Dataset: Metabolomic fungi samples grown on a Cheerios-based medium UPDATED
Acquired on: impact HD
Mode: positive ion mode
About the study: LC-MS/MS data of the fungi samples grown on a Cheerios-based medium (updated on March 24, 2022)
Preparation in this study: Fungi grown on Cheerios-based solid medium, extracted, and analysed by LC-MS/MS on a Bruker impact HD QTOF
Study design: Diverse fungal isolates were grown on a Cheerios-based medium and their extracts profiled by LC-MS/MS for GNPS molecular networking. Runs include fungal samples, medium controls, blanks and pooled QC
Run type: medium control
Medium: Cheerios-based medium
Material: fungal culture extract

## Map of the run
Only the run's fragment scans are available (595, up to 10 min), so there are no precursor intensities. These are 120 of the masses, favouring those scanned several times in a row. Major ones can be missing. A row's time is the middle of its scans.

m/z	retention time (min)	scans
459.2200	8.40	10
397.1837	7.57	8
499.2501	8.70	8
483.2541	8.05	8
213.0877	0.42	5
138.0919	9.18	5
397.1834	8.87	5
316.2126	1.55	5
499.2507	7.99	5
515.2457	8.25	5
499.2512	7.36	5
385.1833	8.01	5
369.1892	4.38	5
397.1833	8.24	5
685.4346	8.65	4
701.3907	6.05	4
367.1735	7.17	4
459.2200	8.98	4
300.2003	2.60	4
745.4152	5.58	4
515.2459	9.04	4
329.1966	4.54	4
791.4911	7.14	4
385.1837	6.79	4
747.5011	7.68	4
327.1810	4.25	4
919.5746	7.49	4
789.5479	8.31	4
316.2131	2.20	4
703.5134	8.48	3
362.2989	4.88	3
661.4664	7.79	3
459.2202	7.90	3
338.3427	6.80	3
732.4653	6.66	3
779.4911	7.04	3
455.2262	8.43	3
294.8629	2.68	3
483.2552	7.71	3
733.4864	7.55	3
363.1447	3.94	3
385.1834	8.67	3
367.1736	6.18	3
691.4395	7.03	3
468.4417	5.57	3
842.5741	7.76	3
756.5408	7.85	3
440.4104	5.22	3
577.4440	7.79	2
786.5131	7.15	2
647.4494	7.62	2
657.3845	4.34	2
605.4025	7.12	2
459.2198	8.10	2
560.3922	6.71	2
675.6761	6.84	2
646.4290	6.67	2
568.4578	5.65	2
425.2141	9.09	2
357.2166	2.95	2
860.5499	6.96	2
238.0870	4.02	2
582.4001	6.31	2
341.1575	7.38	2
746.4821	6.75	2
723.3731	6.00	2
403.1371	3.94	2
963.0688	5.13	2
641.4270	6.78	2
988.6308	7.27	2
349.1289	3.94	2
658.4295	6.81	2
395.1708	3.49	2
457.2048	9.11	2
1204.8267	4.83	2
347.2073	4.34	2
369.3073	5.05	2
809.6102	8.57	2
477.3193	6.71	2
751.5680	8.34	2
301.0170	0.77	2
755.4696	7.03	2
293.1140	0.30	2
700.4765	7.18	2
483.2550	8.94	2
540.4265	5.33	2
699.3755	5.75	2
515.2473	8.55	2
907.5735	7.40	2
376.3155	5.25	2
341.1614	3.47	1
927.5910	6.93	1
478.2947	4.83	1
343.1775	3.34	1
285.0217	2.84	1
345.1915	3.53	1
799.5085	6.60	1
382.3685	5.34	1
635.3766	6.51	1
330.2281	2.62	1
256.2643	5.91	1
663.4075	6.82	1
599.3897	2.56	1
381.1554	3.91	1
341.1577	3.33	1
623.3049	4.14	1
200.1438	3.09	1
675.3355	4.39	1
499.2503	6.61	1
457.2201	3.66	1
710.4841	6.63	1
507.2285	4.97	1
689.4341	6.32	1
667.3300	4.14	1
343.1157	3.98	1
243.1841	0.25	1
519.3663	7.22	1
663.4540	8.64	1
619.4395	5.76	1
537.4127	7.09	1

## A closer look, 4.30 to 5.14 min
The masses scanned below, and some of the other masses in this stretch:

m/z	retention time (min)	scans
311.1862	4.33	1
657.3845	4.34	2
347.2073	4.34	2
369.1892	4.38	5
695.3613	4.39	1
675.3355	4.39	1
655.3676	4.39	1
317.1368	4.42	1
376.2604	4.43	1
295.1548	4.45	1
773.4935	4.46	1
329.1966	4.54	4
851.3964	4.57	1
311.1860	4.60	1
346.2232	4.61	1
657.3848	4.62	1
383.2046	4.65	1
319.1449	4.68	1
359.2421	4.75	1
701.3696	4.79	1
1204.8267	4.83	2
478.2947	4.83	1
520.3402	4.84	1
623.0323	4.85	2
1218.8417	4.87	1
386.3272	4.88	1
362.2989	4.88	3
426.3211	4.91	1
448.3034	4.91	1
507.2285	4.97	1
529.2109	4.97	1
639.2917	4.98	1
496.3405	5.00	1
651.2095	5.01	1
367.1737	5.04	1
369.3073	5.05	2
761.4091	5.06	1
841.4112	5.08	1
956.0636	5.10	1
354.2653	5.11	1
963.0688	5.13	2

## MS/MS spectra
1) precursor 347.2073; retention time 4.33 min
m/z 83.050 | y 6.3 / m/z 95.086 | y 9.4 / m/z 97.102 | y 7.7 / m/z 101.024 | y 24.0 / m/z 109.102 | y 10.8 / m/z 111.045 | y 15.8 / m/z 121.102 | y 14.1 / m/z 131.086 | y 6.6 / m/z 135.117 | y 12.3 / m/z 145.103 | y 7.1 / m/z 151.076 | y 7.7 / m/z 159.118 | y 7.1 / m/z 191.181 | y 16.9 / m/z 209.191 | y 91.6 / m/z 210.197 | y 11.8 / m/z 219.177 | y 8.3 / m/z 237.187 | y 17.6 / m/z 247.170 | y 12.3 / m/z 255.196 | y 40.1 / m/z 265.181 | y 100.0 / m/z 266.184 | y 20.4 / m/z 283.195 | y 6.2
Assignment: Tentatively 3-Hydroxytetradecane-1,3,4-tricarboxylate, CCCCCCCCCCC(C(=O)O)C(O)(CCC(=O)O)C(=O)O or a related isomer (C17H30O7, [M+H]+). (p = 0.59). Likely class: Carboxylic acids and derivatives.
Assigned peaks: 83.050: C5H7O+; 95.086: C7H11+; 97.102: C7H13+; 101.024: C4H5O3+; 109.102: C8H13+; 111.045: C6H7O2+; 121.102: C9H13+; 131.086: C10H11+; 135.117: C10H15+; 151.076: C9H11O2+; 159.118: C12H15+; 191.181: C14H23+; 209.191: C14H25O+; 247.170: C16H23O2+; 255.196: C15H27O3+ (loss of C2H4O4); 265.181: C16H25O3+

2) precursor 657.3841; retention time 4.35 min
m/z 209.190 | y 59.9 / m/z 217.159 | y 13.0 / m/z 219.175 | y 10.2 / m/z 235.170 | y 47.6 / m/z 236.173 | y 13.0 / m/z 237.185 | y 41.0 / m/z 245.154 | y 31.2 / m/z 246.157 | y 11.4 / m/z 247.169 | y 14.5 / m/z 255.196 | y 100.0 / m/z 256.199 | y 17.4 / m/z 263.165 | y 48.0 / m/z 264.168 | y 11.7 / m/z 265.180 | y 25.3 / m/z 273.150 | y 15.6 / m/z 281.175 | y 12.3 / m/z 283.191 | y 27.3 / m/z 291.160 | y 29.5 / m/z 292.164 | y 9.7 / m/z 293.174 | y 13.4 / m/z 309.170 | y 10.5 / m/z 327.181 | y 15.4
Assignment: Composition C34H57O12+; not identified further. (p = 0.95).
Assigned peaks: 209.190: C14H25O+; 217.159: C15H21O+; 219.175: C15H23O+; 235.170: C15H23O2+; 237.185: C15H25O2+; 245.154: C16H21O2+; 247.169: C16H23O2+; 255.196: C15H27O3+; 263.165: C16H23O3+; 265.180: C16H25O3+; 273.150: C17H21O3+; 281.175: C16H25O4+; 283.191: C16H27O4+; 291.160: C17H23O4+; 293.174: C17H25O4+; 309.170: C17H25O5+; 327.181: C17H27O6+

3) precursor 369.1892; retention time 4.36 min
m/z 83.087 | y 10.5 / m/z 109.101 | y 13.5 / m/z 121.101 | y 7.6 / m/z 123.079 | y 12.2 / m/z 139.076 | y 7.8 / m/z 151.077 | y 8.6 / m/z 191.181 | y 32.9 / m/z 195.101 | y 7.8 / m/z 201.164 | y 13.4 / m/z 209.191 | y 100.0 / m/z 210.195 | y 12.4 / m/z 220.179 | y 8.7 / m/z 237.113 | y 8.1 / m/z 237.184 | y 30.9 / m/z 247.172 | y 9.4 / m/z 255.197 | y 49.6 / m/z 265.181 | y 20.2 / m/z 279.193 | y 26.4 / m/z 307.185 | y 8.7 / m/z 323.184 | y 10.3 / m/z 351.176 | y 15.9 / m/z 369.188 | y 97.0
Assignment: Appears at about the same time as scan 1, and the two masses fit one molecule, C17H30O7, as [M+H]+ there and [M+Na]+ here. Tentatively 3-Hydroxytetradecane-1,3,4-tricarboxylate, CCCCCCCCCCC(C(=O)O)C(O)(CCC(=O)O)C(=O)O or a related isomer (C17H30O7, [M+Na]+). (p = 0.57).
Assigned peaks: 109.101: C8H13+; 121.101: C9H13+; 123.079: C6H12NaO+; 139.076: C8H11O2+; 191.181: C14H23+; 201.164: C15H21+; 209.191: C14H25O+; 237.184: C13H26NaO2+; 255.197: C15H27O3+; 265.181: C16H25O3+; 279.193: C15H28NaO3+ (loss of C2H2O4); 323.184: C16H28NaO5+ (loss of CH2O2); 369.188: C17H30NaO7+ (precursor)
Candidates for C17H30O7 [M+Na]+, with the chance of each: 3-Hydroxytetradecane-1,3,4-tricarboxylate, CCCCCCCCCCC(C(=O)O)C(O)(CCC(=O)O)C(=O)O, p=0.36; 2-hydroxytetradecane-1,2,3-tricarboxylic acid, CCCCCCCCCCCC(C(=O)O)C(O)(CC(=O)O)C(=O)O, p=0.12; none of these, p=0.52

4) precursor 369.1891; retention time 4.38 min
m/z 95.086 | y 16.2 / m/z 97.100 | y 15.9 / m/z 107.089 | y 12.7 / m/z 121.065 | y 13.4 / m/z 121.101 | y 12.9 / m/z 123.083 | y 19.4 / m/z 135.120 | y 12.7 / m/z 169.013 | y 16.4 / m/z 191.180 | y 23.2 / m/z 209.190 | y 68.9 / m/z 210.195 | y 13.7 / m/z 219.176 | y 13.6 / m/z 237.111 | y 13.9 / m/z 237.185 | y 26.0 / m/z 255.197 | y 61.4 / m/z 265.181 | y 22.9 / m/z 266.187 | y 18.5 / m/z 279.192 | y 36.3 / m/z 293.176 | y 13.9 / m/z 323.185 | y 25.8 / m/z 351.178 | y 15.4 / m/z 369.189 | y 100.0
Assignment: Comes out with scan 1, and together they fit one molecule, C17H30O7, as [M+H]+ there and [M+Na]+ here. Tentatively 3-Hydroxytetradecane-1,3,4-tricarboxylate, CCCCCCCCCCC(C(=O)O)C(O)(CCC(=O)O)C(=O)O or a related isomer (C17H30O7, [M+Na]+). (p = 0.57).
Assigned peaks: 95.086: C7H11+; 121.065: C8H9O+; 121.101: C9H13+; 169.013: C7H5O5+; 191.180: C14H23+; 209.190: C14H25O+; 219.176: C15H23O+; 237.185: C15H25O2+; 255.197: C15H27O3+; 265.181: C16H25O3+; 279.192: C15H28NaO3+ (loss of C2H2O4); 293.176: C17H25O4+; 323.185: C16H28NaO5+ (loss of CH2O2); 351.178: C17H28NaO6+ (loss of H2O)
Candidates for C17H30O7 [M+Na]+, with the chance of each: 3-Hydroxytetradecane-1,3,4-tricarboxylate, CCCCCCCCCCC(C(=O)O)C(O)(CCC(=O)O)C(=O)O, p=0.36; 2-hydroxytetradecane-1,2,3-tricarboxylic acid, CCCCCCCCCCCC(C(=O)O)C(O)(CC(=O)O)C(=O)O, p=0.12; none of these, p=0.52

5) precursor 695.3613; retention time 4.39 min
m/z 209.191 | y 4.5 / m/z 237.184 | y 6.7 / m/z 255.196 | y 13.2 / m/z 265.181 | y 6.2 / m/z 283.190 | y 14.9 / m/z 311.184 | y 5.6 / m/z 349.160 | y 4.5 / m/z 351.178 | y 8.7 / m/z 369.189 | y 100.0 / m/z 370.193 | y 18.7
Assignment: Ranked ion formulas (unconfirmed): C34H56NaO13+, score 0.12. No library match.

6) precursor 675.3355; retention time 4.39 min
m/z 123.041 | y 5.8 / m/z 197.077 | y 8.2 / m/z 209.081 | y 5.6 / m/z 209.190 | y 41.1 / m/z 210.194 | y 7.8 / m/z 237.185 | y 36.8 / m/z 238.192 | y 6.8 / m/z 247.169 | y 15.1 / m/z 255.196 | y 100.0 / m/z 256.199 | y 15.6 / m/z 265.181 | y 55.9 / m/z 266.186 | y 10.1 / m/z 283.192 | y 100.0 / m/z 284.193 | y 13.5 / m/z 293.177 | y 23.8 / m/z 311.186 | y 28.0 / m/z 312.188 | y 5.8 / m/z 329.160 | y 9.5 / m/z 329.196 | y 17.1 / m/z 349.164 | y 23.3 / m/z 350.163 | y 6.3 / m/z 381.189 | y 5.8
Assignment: Tentative composition C34H52NaO12+. This ion alone may not settle the call. (p = 0.82).
Assigned peaks: 209.190: C14H25O+; 237.185: C15H25O2+; 255.196: C15H27O3+; 265.181: C16H25O3+; 283.192: C16H27O4+; 311.186: C17H27O5+; 329.160: C16H25O7+; 381.189: C18H30NaO7+

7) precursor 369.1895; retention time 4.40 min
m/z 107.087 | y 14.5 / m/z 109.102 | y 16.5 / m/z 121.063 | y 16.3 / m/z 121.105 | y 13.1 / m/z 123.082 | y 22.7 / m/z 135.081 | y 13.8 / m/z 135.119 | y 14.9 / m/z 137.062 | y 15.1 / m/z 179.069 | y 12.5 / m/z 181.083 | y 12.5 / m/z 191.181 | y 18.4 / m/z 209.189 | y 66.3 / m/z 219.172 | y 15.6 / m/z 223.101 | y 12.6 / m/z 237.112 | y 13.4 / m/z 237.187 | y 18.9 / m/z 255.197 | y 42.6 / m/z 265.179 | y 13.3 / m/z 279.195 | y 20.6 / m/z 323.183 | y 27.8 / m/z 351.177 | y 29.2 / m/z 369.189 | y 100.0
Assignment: Elutes with scan 1, and the two masses fit one molecule, C17H30O7, as [M+H]+ there and [M+Na]+ here. Tentatively 3-Hydroxytetradecane-1,3,4-tricarboxylate, CCCCCCCCCCC(C(=O)O)C(O)(CCC(=O)O)C(=O)O or a related isomer (C17H30O7, [M+Na]+). A better scan would help confirm this. (p = 0.55).
Assigned peaks: 107.087: C8H11+; 109.102: C8H13+; 121.063: C6H10NaO+; 135.081: C9H11O+; 179.069: C8H12NaO3+; 191.181: C14H23+; 209.189: C12H26NaO+; 219.172: C13H24NaO+; 255.197: C15H27O3+; 265.179: C14H26NaO3+; 323.183: C16H28NaO5+ (loss of CH2O2); 369.189: C17H30NaO7+ (precursor)
Candidates for C17H30O7 [M+Na]+, with the chance of each: 3-Hydroxytetradecane-1,3,4-tricarboxylate, CCCCCCCCCCC(C(=O)O)C(O)(CCC(=O)O)C(=O)O, p=0.27; 2-hydroxytetradecane-1,2,3-tricarboxylic acid, CCCCCCCCCCCC(C(=O)O)C(O)(CC(=O)O)C(=O)O, p=0.09; none of these, p=0.64

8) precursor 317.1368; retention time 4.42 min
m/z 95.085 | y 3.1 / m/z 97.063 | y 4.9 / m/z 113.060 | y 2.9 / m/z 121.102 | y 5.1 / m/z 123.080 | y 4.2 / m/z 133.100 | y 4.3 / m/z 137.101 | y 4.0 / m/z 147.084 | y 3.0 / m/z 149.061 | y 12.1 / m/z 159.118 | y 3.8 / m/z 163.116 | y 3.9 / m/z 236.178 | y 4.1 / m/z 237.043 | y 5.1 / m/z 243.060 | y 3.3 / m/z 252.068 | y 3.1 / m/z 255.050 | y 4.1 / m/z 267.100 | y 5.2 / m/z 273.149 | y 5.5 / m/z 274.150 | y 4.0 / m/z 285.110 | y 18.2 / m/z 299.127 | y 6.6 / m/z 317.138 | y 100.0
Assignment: Composition C16H22NaO5+; not identified further. (p = 0.92).
Assigned peaks: 95.085: C7H11+; 97.063: C4H10NaO+; 113.060: C6H9O2+; 121.102: C9H13+; 123.080: C8H11O+; 149.061: C9H9O2+; 159.118: C12H15+; 285.110: C15H18NaO4+ (loss of CH4O); 299.127: C16H20NaO4+ (loss of H2O); 317.138: C16H22NaO5+ (precursor)

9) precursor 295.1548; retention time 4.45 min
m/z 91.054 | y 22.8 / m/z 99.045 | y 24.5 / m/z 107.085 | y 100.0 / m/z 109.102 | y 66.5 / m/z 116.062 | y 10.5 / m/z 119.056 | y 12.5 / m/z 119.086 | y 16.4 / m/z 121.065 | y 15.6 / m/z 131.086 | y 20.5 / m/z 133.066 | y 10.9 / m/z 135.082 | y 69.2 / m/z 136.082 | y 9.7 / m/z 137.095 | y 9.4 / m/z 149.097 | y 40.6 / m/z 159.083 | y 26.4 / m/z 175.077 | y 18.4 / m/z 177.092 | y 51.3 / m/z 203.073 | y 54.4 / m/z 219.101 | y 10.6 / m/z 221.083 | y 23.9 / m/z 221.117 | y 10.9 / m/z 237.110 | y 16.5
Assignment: C16H23O5+; most likely C16H22O5 as [M+H]+. No structure assigned. (p = 0.92).
Assigned peaks: 91.054: C7H7+; 99.045: C5H7O2+; 107.085: C8H11+; 109.102: C8H13+; 116.062: C9H8+•; 119.086: C9H11+; 121.065: C8H9O+; 131.086: C10H11+; 133.066: C9H9O+; 135.082: C9H11O+; 149.097: C10H13O+; 177.092: C11H13O2+; 219.101: C13H15O3+ (loss of C3H8O2); 221.083: C12H13O4+ (loss of C4H10O); 221.117: C13H17O3+ (loss of C3H6O2)

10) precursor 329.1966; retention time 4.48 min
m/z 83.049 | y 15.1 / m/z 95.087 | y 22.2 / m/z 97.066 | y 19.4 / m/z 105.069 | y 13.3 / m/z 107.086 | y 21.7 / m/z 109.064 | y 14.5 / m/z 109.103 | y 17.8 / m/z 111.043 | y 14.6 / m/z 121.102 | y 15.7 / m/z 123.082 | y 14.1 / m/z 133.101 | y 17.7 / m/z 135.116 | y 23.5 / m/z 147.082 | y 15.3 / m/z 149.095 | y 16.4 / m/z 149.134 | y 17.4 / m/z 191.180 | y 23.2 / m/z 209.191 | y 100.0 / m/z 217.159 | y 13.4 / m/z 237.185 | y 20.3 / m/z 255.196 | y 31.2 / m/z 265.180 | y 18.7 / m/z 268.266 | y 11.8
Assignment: [M+H]+ of C17H28O6; probably CCCCCCCCCCC(C(=O)O)C1(C(=O)O)CCC(=O)O1 or a near isomer. (p = 0.89).
Assigned peaks: 83.049: C5H7O+; 95.087: C7H11+; 97.066: C6H9O+; 107.086: C8H11+; 121.102: C9H13+; 123.082: C8H11O+; 133.101: C10H13+; 149.134: C11H17+; 191.180: C14H23+; 209.191: C14H25O+; 217.159: C15H21O+; 237.185: C15H25O2+ (loss of C2H4O4); 255.196: C15H27O3+ (loss of C2H2O3); 265.180: C16H25O3+ (loss of CH2O2 + H2O)

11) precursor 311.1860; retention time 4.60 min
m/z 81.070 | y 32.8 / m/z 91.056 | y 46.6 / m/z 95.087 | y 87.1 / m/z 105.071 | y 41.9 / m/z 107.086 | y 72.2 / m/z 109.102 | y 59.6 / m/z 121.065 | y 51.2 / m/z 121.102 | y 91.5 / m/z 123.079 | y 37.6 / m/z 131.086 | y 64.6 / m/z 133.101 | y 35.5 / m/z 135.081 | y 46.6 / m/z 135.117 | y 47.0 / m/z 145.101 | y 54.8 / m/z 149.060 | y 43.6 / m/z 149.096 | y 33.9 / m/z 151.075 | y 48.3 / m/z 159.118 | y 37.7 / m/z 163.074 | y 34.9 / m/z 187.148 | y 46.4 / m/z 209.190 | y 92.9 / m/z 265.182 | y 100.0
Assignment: Composition C17H27O5+; not identified further. (p = 0.96).
Assigned peaks: 81.070: C6H9+; 105.071: C8H9+; 107.086: C8H11+; 109.102: C8H13+; 121.065: C8H9O+; 121.102: C9H13+; 131.086: C10H11+; 133.101: C10H13+; 135.081: C9H11O+; 135.117: C10H15+; 145.101: C11H13+; 149.060: C9H9O2+; 149.096: C10H13O+; 159.118: C12H15+; 187.148: C14H19+; 209.190: C14H25O+

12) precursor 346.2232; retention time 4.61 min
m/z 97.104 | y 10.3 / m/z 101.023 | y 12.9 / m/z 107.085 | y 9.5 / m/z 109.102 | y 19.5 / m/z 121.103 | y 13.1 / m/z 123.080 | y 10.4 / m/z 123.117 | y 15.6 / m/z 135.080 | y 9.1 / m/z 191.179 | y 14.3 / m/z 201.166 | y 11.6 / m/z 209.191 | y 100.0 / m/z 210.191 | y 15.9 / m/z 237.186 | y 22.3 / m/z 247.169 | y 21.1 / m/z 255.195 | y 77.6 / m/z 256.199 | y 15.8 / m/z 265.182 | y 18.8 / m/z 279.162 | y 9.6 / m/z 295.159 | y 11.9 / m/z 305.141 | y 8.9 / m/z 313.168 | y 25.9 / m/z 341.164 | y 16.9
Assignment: Elutes with scan 10, and together they fit one molecule, C17H28O6, as [M+H]+ there and [M+NH4]+ here. [M+NH4]+ of C17H28O6; probably CCCCCCCCCCC(C(=O)O)C1(C(=O)O)CCC(=O)O1 or a near isomer. (p = 0.71).
Assigned peaks: 101.023: C4H5O3+; 107.085: C8H11+; 109.102: C8H13+; 123.080: C8H11O+; 123.117: C9H15+; 191.179: C14H23+; 209.191: C14H25O+; 237.186: C15H25O2+; 247.169: C16H23O2+; 255.195: C15H27O3+ (loss of C2H5NO3)
Candidates for C17H28O6 [M+NH4]+, with the chance of each: CCCCCCCCCCC(C(=O)O)C1(C(=O)O)CCC(=O)O1, p=0.43; none of these, p=0.57

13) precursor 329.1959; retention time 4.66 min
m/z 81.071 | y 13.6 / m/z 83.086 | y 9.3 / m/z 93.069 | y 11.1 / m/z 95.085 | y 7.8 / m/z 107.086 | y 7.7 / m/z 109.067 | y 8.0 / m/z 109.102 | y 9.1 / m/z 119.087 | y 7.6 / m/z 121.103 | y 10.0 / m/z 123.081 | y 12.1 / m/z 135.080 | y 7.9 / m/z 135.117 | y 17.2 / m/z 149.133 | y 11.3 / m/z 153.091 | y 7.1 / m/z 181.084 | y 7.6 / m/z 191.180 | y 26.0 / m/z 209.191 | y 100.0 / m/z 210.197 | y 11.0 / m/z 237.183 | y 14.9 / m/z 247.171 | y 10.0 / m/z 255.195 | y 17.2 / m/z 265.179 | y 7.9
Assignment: [M+H]+ of C17H28O6. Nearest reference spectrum 2-[(1S)-1-carboxyundecyl]-5-oxotetrahydrofuran-2-carboxylic acid, C(CCCCCC)CCCC(C(=O)O)C1(C(=O)O)CCC(=O)O1; the fit is partial, so an isomer is as likely. Chain, branch and double-bond positions are not determined.
Assigned peaks: 81.071: C6H9+; 83.086: C6H11+; 93.069: C7H9+; 95.085: C7H11+; 107.086: C8H11+; 109.102: C8H13+; 119.087: C9H11+; 135.080: C9H11O+; 135.117: C10H15+; 153.091: C9H13O2+; 191.180: C14H23+; 209.191: C14H25O+; 247.171: C16H23O2+; 265.179: C16H25O3+ (loss of CH2O2 + H2O)

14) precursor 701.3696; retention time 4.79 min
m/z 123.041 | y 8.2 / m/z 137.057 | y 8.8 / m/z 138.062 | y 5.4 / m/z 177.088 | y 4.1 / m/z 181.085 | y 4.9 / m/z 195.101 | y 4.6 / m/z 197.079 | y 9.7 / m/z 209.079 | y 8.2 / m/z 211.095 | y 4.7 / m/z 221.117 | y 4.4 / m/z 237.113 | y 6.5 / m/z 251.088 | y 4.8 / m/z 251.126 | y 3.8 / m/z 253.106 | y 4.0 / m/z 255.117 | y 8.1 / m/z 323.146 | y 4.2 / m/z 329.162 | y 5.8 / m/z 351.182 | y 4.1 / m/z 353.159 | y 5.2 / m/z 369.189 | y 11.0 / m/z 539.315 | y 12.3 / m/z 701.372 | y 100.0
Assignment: Losses from the precursor: C6H10O5 to 539.315. No confident formula. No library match.

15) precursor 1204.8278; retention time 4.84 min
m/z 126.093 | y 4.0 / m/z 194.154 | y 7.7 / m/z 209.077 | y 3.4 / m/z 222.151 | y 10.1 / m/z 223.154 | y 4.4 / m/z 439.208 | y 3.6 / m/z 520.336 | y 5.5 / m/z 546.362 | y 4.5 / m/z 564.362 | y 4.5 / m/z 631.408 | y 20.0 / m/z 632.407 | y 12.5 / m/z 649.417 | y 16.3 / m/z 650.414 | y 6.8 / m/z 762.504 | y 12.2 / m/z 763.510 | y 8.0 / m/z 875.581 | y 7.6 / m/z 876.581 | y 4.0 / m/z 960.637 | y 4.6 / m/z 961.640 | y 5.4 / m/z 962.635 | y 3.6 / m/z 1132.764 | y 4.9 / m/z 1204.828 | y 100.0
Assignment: Composition C61H110N11O13+; not identified further. (p = 0.92). Likely class: Peptidomimetics.
Assigned peaks: 194.154: C12H20NO+; 222.151: C13H20NO2+; 875.581: C41H79N8O12+; 1132.764: C58H102N9O13+ (loss of C3H8N2); 1204.828: C61H110N11O13+ (precursor)

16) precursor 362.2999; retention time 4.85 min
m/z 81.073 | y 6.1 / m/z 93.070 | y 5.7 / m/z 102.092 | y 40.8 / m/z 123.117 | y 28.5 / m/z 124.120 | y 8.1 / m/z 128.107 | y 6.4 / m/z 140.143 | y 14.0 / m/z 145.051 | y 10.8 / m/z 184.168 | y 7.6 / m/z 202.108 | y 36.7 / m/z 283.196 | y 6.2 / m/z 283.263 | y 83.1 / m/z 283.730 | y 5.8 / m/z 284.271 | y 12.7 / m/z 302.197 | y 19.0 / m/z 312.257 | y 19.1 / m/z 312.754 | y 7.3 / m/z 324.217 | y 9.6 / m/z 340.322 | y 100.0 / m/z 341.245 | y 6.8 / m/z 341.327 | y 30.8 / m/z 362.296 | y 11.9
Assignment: By mass alone: 140.143 C9H18N+, 123.117 C9H15+, 102.092 C5H12NO+, 93.070 C7H9+. No confident formula. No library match.

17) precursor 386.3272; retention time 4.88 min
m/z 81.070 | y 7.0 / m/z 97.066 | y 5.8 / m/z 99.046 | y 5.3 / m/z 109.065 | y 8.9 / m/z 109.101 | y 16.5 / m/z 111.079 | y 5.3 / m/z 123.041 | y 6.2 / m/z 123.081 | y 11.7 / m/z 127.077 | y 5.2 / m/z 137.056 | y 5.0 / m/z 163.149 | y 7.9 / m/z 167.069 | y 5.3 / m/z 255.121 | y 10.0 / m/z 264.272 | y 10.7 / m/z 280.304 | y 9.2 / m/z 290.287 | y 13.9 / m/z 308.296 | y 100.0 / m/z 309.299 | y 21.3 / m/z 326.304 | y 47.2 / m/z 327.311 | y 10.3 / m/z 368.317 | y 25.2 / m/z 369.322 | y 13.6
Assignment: Composition C22H44NO4+; not identified further. A better scan would help confirm this. (p = 0.98).
Assigned peaks: 81.070: C6H9+; 97.066: C6H9O+; 109.065: C7H9O+; 109.101: C8H13+; 123.081: C8H11O+; 163.149: C12H19+; 290.287: C20H36N+; 308.296: C20H38NO+ (loss of C2H6O3); 368.317: C22H42NO3+ (loss of H2O)

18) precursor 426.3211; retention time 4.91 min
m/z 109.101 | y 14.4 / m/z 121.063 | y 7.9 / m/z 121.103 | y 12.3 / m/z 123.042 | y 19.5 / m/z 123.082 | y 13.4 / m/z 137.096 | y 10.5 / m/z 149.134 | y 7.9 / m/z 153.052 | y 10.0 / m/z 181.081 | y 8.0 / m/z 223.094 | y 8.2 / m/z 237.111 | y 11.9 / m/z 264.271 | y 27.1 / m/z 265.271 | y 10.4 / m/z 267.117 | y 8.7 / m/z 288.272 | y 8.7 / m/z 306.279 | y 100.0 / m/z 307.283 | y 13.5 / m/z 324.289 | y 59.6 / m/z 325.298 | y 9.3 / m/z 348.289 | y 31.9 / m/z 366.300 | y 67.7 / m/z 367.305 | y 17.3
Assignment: Tentatively N,O,O-Triacetylsphingosine, CCCCCCCCCCCCCC=CC(OC(C)=O)C(COC(C)=O)NC(C)=O or a related isomer (C24H43NO5, [M+H]+). (p = 0.57). Likely class: Carboxylic acids and derivatives.
Assigned peaks: 109.101: C8H13+; 137.096: C9H13O+; 149.134: C11H17+; 264.271: C18H34N+; 306.279: C20H36NO+; 348.289: C22H38NO2+ (loss of C2H6O3); 366.300: C22H40NO3+ (loss of C2H4O2)

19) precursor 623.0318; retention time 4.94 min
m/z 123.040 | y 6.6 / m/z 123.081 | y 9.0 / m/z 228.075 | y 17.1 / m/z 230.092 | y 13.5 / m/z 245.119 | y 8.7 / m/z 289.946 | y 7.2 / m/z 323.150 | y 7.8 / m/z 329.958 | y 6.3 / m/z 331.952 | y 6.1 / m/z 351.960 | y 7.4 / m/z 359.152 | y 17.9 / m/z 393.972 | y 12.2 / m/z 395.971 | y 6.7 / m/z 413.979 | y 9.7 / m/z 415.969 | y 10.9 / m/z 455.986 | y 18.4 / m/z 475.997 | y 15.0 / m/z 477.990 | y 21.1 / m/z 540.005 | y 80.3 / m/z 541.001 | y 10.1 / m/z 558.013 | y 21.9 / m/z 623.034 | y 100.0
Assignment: By mass alone: 123.081 C8H11O+. No confident formula. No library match.

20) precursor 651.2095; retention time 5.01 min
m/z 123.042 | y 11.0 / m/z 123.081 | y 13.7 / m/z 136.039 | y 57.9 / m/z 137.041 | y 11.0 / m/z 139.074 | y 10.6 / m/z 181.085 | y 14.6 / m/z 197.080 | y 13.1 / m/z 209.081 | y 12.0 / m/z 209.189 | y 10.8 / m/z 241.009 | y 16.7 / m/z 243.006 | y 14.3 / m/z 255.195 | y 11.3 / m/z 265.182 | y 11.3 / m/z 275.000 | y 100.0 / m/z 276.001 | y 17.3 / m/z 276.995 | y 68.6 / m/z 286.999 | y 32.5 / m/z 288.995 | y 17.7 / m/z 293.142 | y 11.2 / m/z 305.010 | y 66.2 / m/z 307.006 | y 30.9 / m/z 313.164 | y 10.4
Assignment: By mass alone: 123.081 C8H11O+. No confident formula. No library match.

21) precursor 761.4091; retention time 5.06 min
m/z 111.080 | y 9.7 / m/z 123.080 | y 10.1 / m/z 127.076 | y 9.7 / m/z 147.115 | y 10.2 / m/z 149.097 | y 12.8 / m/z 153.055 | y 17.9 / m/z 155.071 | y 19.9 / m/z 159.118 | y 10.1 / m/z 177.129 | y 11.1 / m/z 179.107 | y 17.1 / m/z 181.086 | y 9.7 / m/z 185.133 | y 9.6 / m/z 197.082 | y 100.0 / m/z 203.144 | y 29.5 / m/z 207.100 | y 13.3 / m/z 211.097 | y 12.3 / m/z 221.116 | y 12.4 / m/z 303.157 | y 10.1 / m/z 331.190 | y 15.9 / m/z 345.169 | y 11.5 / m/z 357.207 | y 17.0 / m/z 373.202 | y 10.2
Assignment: By mass alone: 159.118 C12H15+, 155.071 C8H11O3+, 149.097 C10H13O+. No confident formula. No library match.

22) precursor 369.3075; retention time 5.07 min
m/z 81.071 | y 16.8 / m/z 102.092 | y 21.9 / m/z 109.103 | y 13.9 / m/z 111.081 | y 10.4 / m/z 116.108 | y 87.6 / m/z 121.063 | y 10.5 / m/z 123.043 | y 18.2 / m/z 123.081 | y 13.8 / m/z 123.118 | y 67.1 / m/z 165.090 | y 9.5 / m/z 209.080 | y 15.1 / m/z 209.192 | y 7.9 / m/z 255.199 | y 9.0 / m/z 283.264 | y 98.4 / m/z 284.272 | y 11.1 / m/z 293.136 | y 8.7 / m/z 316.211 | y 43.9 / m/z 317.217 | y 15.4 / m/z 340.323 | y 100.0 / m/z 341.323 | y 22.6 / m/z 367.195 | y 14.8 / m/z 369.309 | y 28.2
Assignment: By mass alone: 123.118 C9H15+, 123.081 C8H11O+, 116.108 C6H14NO+, 111.081 C7H11O+, 102.092 C5H12NO+. No confident formula. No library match.

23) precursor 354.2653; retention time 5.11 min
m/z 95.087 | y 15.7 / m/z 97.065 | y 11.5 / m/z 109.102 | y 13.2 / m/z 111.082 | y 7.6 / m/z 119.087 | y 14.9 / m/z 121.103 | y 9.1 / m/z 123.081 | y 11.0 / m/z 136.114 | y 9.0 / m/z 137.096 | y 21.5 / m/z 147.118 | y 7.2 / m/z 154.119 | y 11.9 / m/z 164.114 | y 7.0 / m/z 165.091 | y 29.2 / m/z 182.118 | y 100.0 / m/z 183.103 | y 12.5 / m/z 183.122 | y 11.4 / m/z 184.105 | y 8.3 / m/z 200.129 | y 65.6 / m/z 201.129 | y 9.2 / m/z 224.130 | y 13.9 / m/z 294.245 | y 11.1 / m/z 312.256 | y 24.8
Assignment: Composition C20H36NO4+; not identified further. (p = 1.00).
Assigned peaks: 97.065: C6H9O+; 109.102: C8H13+; 119.087: C9H11+; 123.081: C8H11O+; 137.096: C9H13O+; 165.091: C10H13O2+; 182.118: C10H16NO2+; 183.103: C10H15O3+; 200.129: C10H18NO3+; 294.245: C18H32NO2+ (loss of C2H4O2); 312.256: C18H34NO3+ (loss of C2H2O)

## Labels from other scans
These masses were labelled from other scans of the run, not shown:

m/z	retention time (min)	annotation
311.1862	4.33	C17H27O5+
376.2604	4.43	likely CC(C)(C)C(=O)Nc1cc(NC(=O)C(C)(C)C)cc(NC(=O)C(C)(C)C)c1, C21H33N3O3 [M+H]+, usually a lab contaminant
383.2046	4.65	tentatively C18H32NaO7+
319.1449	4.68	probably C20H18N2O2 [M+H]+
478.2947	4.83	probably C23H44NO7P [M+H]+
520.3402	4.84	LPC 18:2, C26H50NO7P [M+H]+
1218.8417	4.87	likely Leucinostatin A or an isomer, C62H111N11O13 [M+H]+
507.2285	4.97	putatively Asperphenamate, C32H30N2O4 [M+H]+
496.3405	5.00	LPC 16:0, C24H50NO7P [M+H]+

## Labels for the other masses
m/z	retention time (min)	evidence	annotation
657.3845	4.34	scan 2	C34H57O12+
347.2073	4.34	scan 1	tentatively 3-Hydroxytetradecane-1,3,4-tricarboxylate or an isomer, C17H30O7 [M+H]+
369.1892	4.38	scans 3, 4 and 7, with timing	probably [M+Na]+ of the molecule that gives 347.2073 (tentatively 3-Hydroxytetradecane-1,3,4-tricarboxylate or an isomer)
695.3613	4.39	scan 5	unknown
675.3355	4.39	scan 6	tentatively C34H52NaO12+
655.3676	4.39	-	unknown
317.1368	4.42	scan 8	C16H22NaO5+
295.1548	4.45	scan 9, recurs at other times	probably C16H22O5 [M+H]+ (perhaps background, or a peak's tail)
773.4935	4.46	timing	probably [2M+Na]+ of the molecule that gives 376.2604 (C21H33N3O3), usually a lab contaminant
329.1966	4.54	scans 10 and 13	likely CCCCCCCCCCC(C(=O)O)C1(C(=O)O)CCC(=O)O1 or an isomer, C17H28O6 [M+H]+
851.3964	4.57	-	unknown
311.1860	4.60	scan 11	C17H27O5+
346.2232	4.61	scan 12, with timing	probably [M+NH4]+ of the molecule that gives 329.1966 (likely CCCCCCCCCCC(C(=O)O)C1(C(=O)O)CCC(=O)O1 or an isomer)
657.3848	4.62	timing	probably [2M+H]+ of the molecule that gives 329.1966 (likely CCCCCCCCCCC(C(=O)O)C1(C(=O)O)CCC(=O)O1 or an isomer)
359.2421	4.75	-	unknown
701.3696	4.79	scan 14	unknown
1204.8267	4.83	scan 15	C61H110N11O13+
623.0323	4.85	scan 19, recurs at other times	unknown (perhaps background, or a peak's tail)
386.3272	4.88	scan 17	probably C22H44NO4+
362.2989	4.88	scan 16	unknown
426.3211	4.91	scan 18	tentatively N,O,O-Triacetylsphingosine or an isomer, C24H43NO5 [M+H]+
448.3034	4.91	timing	probably [M+Na]+ of the molecule that gives 426.3211 (tentatively N,O,O-Triacetylsphingosine or an isomer)
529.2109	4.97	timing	probably [M+Na]+ of the molecule that gives 507.2285 (putatively Asperphenamate)
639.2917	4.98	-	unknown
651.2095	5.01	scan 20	unknown
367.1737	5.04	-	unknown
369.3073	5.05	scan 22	unknown
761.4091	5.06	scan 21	unknown
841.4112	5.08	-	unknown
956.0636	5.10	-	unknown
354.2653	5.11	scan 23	C20H36NO4+
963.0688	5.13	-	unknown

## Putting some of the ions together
- At 4.34 min, 2 masses probably come from one molecule, tentatively 3-Hydroxytetradecane-1,3,4-tricarboxylate or an isomer (C17H30O7): 347.2073 [M+H]+ and 369.1892 [M+Na]+.
- At 4.43 min, 2 masses probably come from one molecule, likely CC(C)(C)C(=O)Nc1cc(NC(=O)C(C)(C)C)cc(NC(=O)C(C)(C)C)c1 (C21H33N3O3), usually a lab contaminant: 376.2604 [M+H]+ and 773.4935 [2M+Na]+.
- At 4.54 min, 3 masses probably come from one molecule, likely CCCCCCCCCCC(C(=O)O)C1(C(=O)O)CCC(=O)O1 or an isomer (C17H28O6): 329.1966 [M+H]+, 346.2232 [M+NH4]+ and 657.3848 [2M+H]+.
- At 4.91 min, 2 masses probably come from one molecule, tentatively N,O,O-Triacetylsphingosine or an isomer (C24H43NO5): 426.3211 [M+H]+ and 448.3034 [M+Na]+.
- At 4.97 min, 2 masses probably come from one molecule, putatively Asperphenamate (C32H30N2O4): 507.2285 [M+H]+ and 529.2109 [M+Na]+.